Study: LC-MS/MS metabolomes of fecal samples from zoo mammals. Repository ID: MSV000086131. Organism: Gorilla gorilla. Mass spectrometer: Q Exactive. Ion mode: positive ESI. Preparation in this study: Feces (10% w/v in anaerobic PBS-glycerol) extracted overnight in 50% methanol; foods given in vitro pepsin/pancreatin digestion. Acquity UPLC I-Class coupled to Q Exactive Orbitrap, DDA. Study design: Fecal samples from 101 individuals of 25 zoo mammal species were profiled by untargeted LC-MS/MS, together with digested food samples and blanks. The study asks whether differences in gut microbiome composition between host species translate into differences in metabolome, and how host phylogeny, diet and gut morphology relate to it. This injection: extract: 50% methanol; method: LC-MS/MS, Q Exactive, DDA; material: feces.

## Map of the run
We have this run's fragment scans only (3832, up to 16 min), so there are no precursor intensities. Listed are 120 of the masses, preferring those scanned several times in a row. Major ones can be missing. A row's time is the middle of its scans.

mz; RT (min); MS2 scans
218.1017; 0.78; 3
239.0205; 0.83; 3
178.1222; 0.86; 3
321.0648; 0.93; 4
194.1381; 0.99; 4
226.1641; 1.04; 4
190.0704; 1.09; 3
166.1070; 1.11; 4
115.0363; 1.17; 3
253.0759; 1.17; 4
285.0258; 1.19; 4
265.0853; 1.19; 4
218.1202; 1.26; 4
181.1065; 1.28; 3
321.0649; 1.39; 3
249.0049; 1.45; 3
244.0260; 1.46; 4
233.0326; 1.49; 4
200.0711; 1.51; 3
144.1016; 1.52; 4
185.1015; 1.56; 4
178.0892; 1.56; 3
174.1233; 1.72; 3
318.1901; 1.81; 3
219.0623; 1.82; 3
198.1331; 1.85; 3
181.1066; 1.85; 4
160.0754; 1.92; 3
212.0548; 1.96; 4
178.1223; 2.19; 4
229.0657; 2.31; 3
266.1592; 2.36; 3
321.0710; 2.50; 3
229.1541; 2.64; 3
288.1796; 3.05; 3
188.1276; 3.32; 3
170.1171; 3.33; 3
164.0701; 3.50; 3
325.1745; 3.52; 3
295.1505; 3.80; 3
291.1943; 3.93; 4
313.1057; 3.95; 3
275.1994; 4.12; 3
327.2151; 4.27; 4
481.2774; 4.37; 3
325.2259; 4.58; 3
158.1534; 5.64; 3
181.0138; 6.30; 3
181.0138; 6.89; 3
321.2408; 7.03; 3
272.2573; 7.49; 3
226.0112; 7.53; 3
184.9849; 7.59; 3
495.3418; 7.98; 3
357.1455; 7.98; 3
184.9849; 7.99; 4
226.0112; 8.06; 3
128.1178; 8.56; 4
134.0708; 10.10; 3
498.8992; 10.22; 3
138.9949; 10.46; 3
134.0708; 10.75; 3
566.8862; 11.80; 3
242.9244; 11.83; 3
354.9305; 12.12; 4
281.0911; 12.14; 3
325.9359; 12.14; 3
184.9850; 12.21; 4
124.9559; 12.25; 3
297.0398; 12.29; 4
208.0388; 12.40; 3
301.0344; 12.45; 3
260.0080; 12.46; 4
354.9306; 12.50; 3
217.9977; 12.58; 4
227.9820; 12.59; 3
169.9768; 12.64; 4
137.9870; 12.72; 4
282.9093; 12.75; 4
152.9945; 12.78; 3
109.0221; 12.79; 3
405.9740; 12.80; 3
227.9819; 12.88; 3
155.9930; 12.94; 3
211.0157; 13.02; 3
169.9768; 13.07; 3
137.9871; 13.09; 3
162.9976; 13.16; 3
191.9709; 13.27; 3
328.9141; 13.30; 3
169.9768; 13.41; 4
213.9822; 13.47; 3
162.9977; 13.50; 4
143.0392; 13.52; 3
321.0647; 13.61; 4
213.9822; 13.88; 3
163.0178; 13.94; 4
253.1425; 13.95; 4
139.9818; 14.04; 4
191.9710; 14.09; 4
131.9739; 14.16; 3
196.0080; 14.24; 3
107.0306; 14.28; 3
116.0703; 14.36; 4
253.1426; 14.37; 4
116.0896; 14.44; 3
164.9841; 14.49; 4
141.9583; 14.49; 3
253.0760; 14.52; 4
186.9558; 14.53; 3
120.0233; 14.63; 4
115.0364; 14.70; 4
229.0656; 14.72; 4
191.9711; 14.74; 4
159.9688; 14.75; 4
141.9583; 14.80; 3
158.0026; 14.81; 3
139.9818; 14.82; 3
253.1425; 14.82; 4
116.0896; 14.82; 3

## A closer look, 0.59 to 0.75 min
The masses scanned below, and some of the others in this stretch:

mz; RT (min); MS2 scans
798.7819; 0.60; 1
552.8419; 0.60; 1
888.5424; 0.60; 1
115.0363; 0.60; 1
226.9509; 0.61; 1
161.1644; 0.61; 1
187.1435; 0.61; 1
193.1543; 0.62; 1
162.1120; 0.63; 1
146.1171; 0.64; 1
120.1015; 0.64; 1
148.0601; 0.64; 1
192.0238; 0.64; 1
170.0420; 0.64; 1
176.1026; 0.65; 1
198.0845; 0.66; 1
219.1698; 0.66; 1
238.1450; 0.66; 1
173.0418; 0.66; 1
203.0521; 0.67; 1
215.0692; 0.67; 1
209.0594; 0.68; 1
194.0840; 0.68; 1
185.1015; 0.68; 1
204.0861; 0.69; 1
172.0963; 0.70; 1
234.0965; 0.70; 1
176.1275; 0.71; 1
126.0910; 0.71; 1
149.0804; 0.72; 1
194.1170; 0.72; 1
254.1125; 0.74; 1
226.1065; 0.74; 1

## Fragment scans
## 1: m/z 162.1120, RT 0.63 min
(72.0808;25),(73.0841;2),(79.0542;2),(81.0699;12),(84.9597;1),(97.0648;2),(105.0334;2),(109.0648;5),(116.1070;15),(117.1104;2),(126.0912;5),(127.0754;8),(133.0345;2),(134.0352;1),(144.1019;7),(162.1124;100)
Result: Composition C7H16NO3+; not identified further.
Peak assignments: 162.1124 precursor; 144.1019 C7H14NO2+ (loss of H2O); 127.0754 C7H11O2+ (loss of H2O + NH3); 126.0912 C7H12NO+ (loss of 2 H2O); 116.1070 C6H14NO+ (loss of CH2O2); 109.0648 C7H9O+ (loss of 2 H2O + NH3); 97.0648 C6H9O+; 81.0699 C6H9+; 79.0542 C6H7+; 72.0808 C4H10N+ (loss of C3H6O3)

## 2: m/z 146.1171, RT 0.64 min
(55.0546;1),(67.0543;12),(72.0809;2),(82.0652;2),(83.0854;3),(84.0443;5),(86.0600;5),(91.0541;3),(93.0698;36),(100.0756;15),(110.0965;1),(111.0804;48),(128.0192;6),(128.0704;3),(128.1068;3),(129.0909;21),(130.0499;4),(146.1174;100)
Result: Composition C7H16NO2+; not identified further.
Peak assignments: 146.1174 precursor; 129.0909 C7H13O2+ (loss of NH3); 128.1068 C7H14NO+ (loss of H2O); 111.0804 C7H11O+ (loss of H2O + NH3); 100.0756 C5H10NO+ (loss of C2H6O); 93.0698 C7H9+ (loss of 2 H2O + NH3); 86.0600 C4H8NO+ (loss of C3H8O); 84.0443 C4H6NO+; 83.0854 C6H11+ (loss of CH5NO2); 82.0652 C5H8N+; 72.0809 C4H10N+ (loss of C3H6O2); 67.0543 C5H7+

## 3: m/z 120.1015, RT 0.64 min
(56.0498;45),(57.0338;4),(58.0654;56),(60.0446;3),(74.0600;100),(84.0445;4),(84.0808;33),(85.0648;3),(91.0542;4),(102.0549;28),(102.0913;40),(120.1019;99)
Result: Composition C5H14NO2+; not identified further.
Peak assignments: 120.1019 precursor; 102.0913 C5H12NO+ (loss of H2O); 84.0808 C5H10N+ (loss of 2 H2O); 74.0600 C3H8NO+ (loss of C2H6O); 58.0654 C3H8N+ (loss of C2H6O2); 57.0338 C3H5O+; 56.0498 C3H6N+

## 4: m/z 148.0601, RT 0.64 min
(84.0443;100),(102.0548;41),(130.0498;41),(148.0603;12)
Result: Neutral formula C5H9NO4 ([M+H]+); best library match glutamic acid, SMILES O=C(O)CCC(N)C(=O)O.
Peak assignments: 148.0603 precursor; 130.0498 C5H8NO3+ (loss of H2O); 102.0548 C4H8NO2+ (loss of CH2O2); 84.0443 C4H6NO+ (loss of CH2O2 + H2O)

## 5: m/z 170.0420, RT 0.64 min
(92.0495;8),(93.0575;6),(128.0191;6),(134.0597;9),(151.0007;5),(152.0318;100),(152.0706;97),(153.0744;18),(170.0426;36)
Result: Comes out with scan 4, and together they fit one molecule, C5H9NO4, as [M+H]+ there and [M+Na]+ here. glutamic acid, NC(CCC(=O)O)C(=O)O; C5H9NO4, [M+Na]+. No standard was run.

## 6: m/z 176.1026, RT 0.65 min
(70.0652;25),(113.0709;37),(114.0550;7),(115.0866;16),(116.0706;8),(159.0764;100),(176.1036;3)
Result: [M+H]+, C6H13N3O3, NC(=O)NCCCC(N)C(=O)O, Citrulline [level 2].
Peak assignments: 176.1036 precursor; 159.0764 C6H11N2O3+ (loss of NH3); 116.0706 C5H10NO2+ from *CCCC(N)C(=O)O; 115.0866 C5H11N2O+ (loss of CH3NO2); 114.0550 C5H8NO2+ (loss of CH6N2O); 113.0709 C5H9N2O+ (loss of CH5NO2); 70.0652 C4H8N+

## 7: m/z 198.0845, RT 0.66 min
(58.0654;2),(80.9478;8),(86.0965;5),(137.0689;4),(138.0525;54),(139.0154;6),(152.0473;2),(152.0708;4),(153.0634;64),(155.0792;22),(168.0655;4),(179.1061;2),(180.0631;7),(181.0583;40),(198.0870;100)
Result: Comes out with scan 6, and together they fit one molecule, C6H13N3O3, as [M+H]+ there and [M+Na]+ here. Level 2: Citrulline | C6H13N3O3 | [M+Na]+ | NC(=O)NCCCC(N)C(=O)O Isomers are not excluded.
Peak assignments: 198.0870 precursor; 181.0583 C6H10N2NaO3+ (loss of NH3); 155.0792 C5H12N2NaO2+ (loss of HNCO); 153.0634 C5H10N2NaO2+ (loss of CH3NO); 138.0525 C5H9NNaO2+ (loss of CH4N2O); 137.0689 C5H10N2NaO+ (loss of CH3NO2)

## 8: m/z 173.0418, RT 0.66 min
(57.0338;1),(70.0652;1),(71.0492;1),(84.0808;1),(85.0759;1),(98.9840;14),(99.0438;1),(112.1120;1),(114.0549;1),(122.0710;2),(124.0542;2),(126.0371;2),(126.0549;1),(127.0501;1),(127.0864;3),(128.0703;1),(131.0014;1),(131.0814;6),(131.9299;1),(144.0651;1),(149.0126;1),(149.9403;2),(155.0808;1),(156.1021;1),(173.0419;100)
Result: By mass alone: 127.0501 C5H7N2O2+.

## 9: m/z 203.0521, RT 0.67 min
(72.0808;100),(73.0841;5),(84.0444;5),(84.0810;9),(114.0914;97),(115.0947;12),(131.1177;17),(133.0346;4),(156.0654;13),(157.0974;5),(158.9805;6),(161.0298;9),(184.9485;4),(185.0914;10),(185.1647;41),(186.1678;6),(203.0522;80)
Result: Tentative composition C6H12NaO6+. This scan alone may not settle the call. Some main peaks are unassigned, so the spectrum may be mixed.

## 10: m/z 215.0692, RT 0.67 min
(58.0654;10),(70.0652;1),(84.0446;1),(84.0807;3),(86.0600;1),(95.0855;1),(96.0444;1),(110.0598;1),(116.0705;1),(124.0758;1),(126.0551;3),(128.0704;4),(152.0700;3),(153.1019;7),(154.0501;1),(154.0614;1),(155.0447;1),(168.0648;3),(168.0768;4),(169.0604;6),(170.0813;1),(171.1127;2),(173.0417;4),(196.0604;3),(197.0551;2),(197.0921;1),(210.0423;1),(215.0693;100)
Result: By mass alone: 124.0758 C7H10NO+, 110.0598 C6H8NO+, 96.0444 C5H6NO+, 95.0855 C7H11+, 86.0600 C4H8NO+, 84.0807 C5H10N+, 84.0446 C4H6NO+, 70.0652 C4H8N+, 58.0654 C3H8N+.

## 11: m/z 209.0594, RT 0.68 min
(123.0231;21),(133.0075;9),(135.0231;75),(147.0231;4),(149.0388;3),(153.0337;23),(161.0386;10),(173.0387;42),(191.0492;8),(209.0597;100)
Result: Likely calcium adduct ion: CaC8H13N2O2+. This scan alone may not settle the call.

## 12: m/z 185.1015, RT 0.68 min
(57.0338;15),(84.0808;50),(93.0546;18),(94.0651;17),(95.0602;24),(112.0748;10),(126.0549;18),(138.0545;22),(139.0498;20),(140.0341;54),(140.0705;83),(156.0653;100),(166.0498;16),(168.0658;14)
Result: By mass alone: 140.0705 C7H10NO2+, 139.0498 C6H7N2O2+, 138.0545 C7H8NO2+, 126.0549 C6H8NO2+, 95.0602 C5H7N2+, 93.0546 C3H9O3+, 84.0808 C5H10N+, 57.0338 C3H5O+.

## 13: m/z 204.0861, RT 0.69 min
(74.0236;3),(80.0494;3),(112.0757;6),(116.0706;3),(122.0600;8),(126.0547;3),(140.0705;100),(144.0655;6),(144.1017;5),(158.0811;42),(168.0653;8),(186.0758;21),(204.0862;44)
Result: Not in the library, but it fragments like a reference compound (O=C(O)CCCC(NC(CO)C(=O)O)C(=O)O) offset by -46.0055 = -CH2O2. Ion C8H14NO5+, neutral C8H13NO5. The scaffold is a hypothesis.
Peak assignments: 204.0862 precursor; 186.0758 C8H12NO4+ (loss of H2O); 168.0653 C8H10NO3+ (loss of 2 H2O); 158.0811 C7H12NO3+ (loss of CH2O2); 144.0655 C6H10NO3+ (loss of C2H4O2); 140.0705 C7H10NO2+ (loss of CH2O2 + H2O); 126.0547 C6H8NO2+ (loss of C2H6O3); 122.0600 C7H8NO+; 116.0706 C5H10NO2+ (loss of C3H4O3); 112.0757 C6H10NO+ (loss of C2H4O4); 80.0494 C5H6N+

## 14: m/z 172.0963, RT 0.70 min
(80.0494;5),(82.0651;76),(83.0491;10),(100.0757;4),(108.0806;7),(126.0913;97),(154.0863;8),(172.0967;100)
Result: Composition C8H14NO3+; not identified further.
Peak assignments: 172.0967 precursor; 154.0863 C8H12NO2+ (loss of H2O); 126.0913 C7H12NO+ (loss of CH2O2); 108.0806 C7H10N+ (loss of CH2O2 + H2O); 100.0757 C5H10NO+ (loss of C3H4O2); 83.0491 C5H7O+ (loss of C3H7NO2); 82.0651 C5H8N+ (loss of C3H6O3); 80.0494 C5H6N+ (loss of C3H8O3)

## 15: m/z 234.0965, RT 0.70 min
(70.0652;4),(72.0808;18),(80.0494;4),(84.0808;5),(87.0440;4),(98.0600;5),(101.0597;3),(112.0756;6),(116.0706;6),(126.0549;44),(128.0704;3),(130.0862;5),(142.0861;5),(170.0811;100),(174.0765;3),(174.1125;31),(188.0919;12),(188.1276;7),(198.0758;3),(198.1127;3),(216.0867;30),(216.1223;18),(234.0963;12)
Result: Tentatively 2-[[(1S)-1-carboxyethyl]amino]hexanedioic acid, CC(NC(CCCC(=O)O)C(=O)O)C(=O)O (C9H15NO6, [M+H]+). Class: Carboxylic acids and derivatives.
Chance of each structure for C9H15NO6 [M+H]+: 2-[[(1S)-1-carboxyethyl]amino]hexanedioic acid, CC(NC(CCCC(=O)O)C(=O)O)C(=O)O 55%; 2-[(1-carboxy-2-methylpropyl)amino]butanedioic acid, CC(C)C(NC(CC(=O)O)C(=O)O)C(=O)O 8%; none of these 37%
Peak assignments: 234.0963 precursor; 216.0867 C9H14NO5+ (loss of H2O); 188.0919 C8H14NO4+ (loss of CH2O2); 170.0811 C8H12NO3+ (loss of CH2O2 + H2O); 142.0861 C7H12NO2+ (loss of C2H4O4); 130.0862 C6H12NO2+; 126.0549 C6H8NO2+; 116.0706 C5H10NO2+; 112.0756 C6H10NO+; 98.0600 C5H8NO+; 87.0440 C4H7O2+; 84.0808 C5H10N+; 80.0494 C5H6N+; 72.0808 C4H10N+

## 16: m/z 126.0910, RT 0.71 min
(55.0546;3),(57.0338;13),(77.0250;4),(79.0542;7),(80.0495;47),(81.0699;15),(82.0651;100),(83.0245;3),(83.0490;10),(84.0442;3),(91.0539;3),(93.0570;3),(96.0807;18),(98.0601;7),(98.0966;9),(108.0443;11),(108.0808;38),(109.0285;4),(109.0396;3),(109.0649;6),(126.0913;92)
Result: Composition C7H12NO+; not identified further.
Peak assignments: 126.0913 precursor; 109.0649 C7H9O+ (loss of NH3); 108.0808 C7H10N+ (loss of H2O); 98.0966 C6H12N+ (loss of CO); 98.0601 C5H8NO+ (loss of C2H4); 96.0807 C6H10N+ (loss of CH2O); 83.0490 C5H7O+ (loss of C2H5N); 82.0651 C5H8N+ (loss of C2H4O); 81.0699 C6H9+ (loss of CH3NO); 80.0495 C5H6N+ (loss of C2H6O); 79.0542 C6H7+ (loss of CH5NO); 57.0338 C3H5O+ (loss of C4H7N)

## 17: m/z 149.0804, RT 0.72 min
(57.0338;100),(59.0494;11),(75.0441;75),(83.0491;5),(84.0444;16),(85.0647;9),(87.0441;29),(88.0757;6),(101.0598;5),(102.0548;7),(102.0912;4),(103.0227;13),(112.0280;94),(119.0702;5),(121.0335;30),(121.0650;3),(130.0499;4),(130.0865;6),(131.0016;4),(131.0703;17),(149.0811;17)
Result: Composition C6H13O4+; not identified further.
Peak assignments: 149.0811 precursor; 131.0703 C6H11O3+ (loss of H2O); 119.0702 C5H11O3+ (loss of CH2O); 101.0598 C5H9O2+ (loss of CH4O2); 87.0441 C4H7O2+ (loss of C2H6O2); 85.0647 C5H9O+ (loss of CH2O2 + H2O); 83.0491 C5H7O+; 75.0441 C3H7O2+ (loss of C3H6O2); 59.0494 C3H7O+ (loss of C3H6O3); 57.0338 C3H5O+ (loss of C3H8O3)

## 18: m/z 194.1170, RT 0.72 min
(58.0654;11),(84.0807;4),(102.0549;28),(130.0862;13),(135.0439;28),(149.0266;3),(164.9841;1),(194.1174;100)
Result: Composition C11H16NO2+; not identified further.
Peak assignments: 194.1174 precursor; 135.0439 C8H7O2+ (loss of C3H9N); 130.0862 C6H12NO2+ (loss of C5H4); 102.0549 C4H8NO2+ (loss of C7H8); 84.0807 C5H10N+; 58.0654 C3H8N+

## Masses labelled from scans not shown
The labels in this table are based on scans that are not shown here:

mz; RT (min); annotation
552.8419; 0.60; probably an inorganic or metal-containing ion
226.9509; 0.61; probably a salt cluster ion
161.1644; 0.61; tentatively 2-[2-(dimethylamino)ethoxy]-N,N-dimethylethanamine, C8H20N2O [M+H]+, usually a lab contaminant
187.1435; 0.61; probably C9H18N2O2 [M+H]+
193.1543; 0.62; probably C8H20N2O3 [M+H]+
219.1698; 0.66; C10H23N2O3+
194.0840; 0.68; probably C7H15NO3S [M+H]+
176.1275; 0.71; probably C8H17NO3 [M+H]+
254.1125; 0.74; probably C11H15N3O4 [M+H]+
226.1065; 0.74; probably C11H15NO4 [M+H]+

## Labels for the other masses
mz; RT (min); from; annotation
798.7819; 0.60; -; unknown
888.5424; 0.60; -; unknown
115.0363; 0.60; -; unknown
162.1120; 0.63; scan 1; C7H16NO3+
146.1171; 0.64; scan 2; C7H16NO2+
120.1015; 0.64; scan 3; C5H14NO2+
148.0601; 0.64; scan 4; putatively glutamic acid, C5H9NO4 [M+H]+
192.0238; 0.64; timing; probably [M+2Na-H]+ of the molecule that gives 148.0601 (putatively glutamic acid)
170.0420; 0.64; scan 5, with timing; probably [M+Na]+ of the molecule that gives 148.0601 (putatively glutamic acid)
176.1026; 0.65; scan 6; putatively Citrulline, C6H13N3O3 [M+H]+
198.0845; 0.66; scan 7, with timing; probably [M+Na]+ of the molecule that gives 176.1026 (putatively Citrulline)
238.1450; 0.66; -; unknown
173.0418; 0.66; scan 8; unknown
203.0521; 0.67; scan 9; tentatively C6H12NaO6+ (the spectrum may be mixed)
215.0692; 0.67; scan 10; unknown
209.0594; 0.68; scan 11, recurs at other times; probably a calcium adduct ion (perhaps background, or a peak's tail)
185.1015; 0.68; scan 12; unknown
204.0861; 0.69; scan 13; C8H14NO5+
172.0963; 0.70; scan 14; C8H14NO3+
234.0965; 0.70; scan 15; tentatively 2-[[(1S)-1-carboxyethyl]amino]hexanedioic acid, C9H15NO6 [M+H]+
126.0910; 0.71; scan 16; C7H12NO+
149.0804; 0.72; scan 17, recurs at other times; C6H13O4+ (perhaps background, or a peak's tail)
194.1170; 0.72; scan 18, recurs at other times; C11H16NO2+ (perhaps background, or a peak's tail)

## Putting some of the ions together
- At 0.64 min, 3 masses probably come from one molecule, putatively glutamic acid (C5H9NO4): 148.0601 [M+H]+, 170.0420 [M+Na]+ and 192.0238 [M+2Na-H]+.
- At 0.65 min, 2 masses probably come from one molecule, putatively Citrulline (C6H13N3O3): 176.1026 [M+H]+ and 198.0845 [M+Na]+.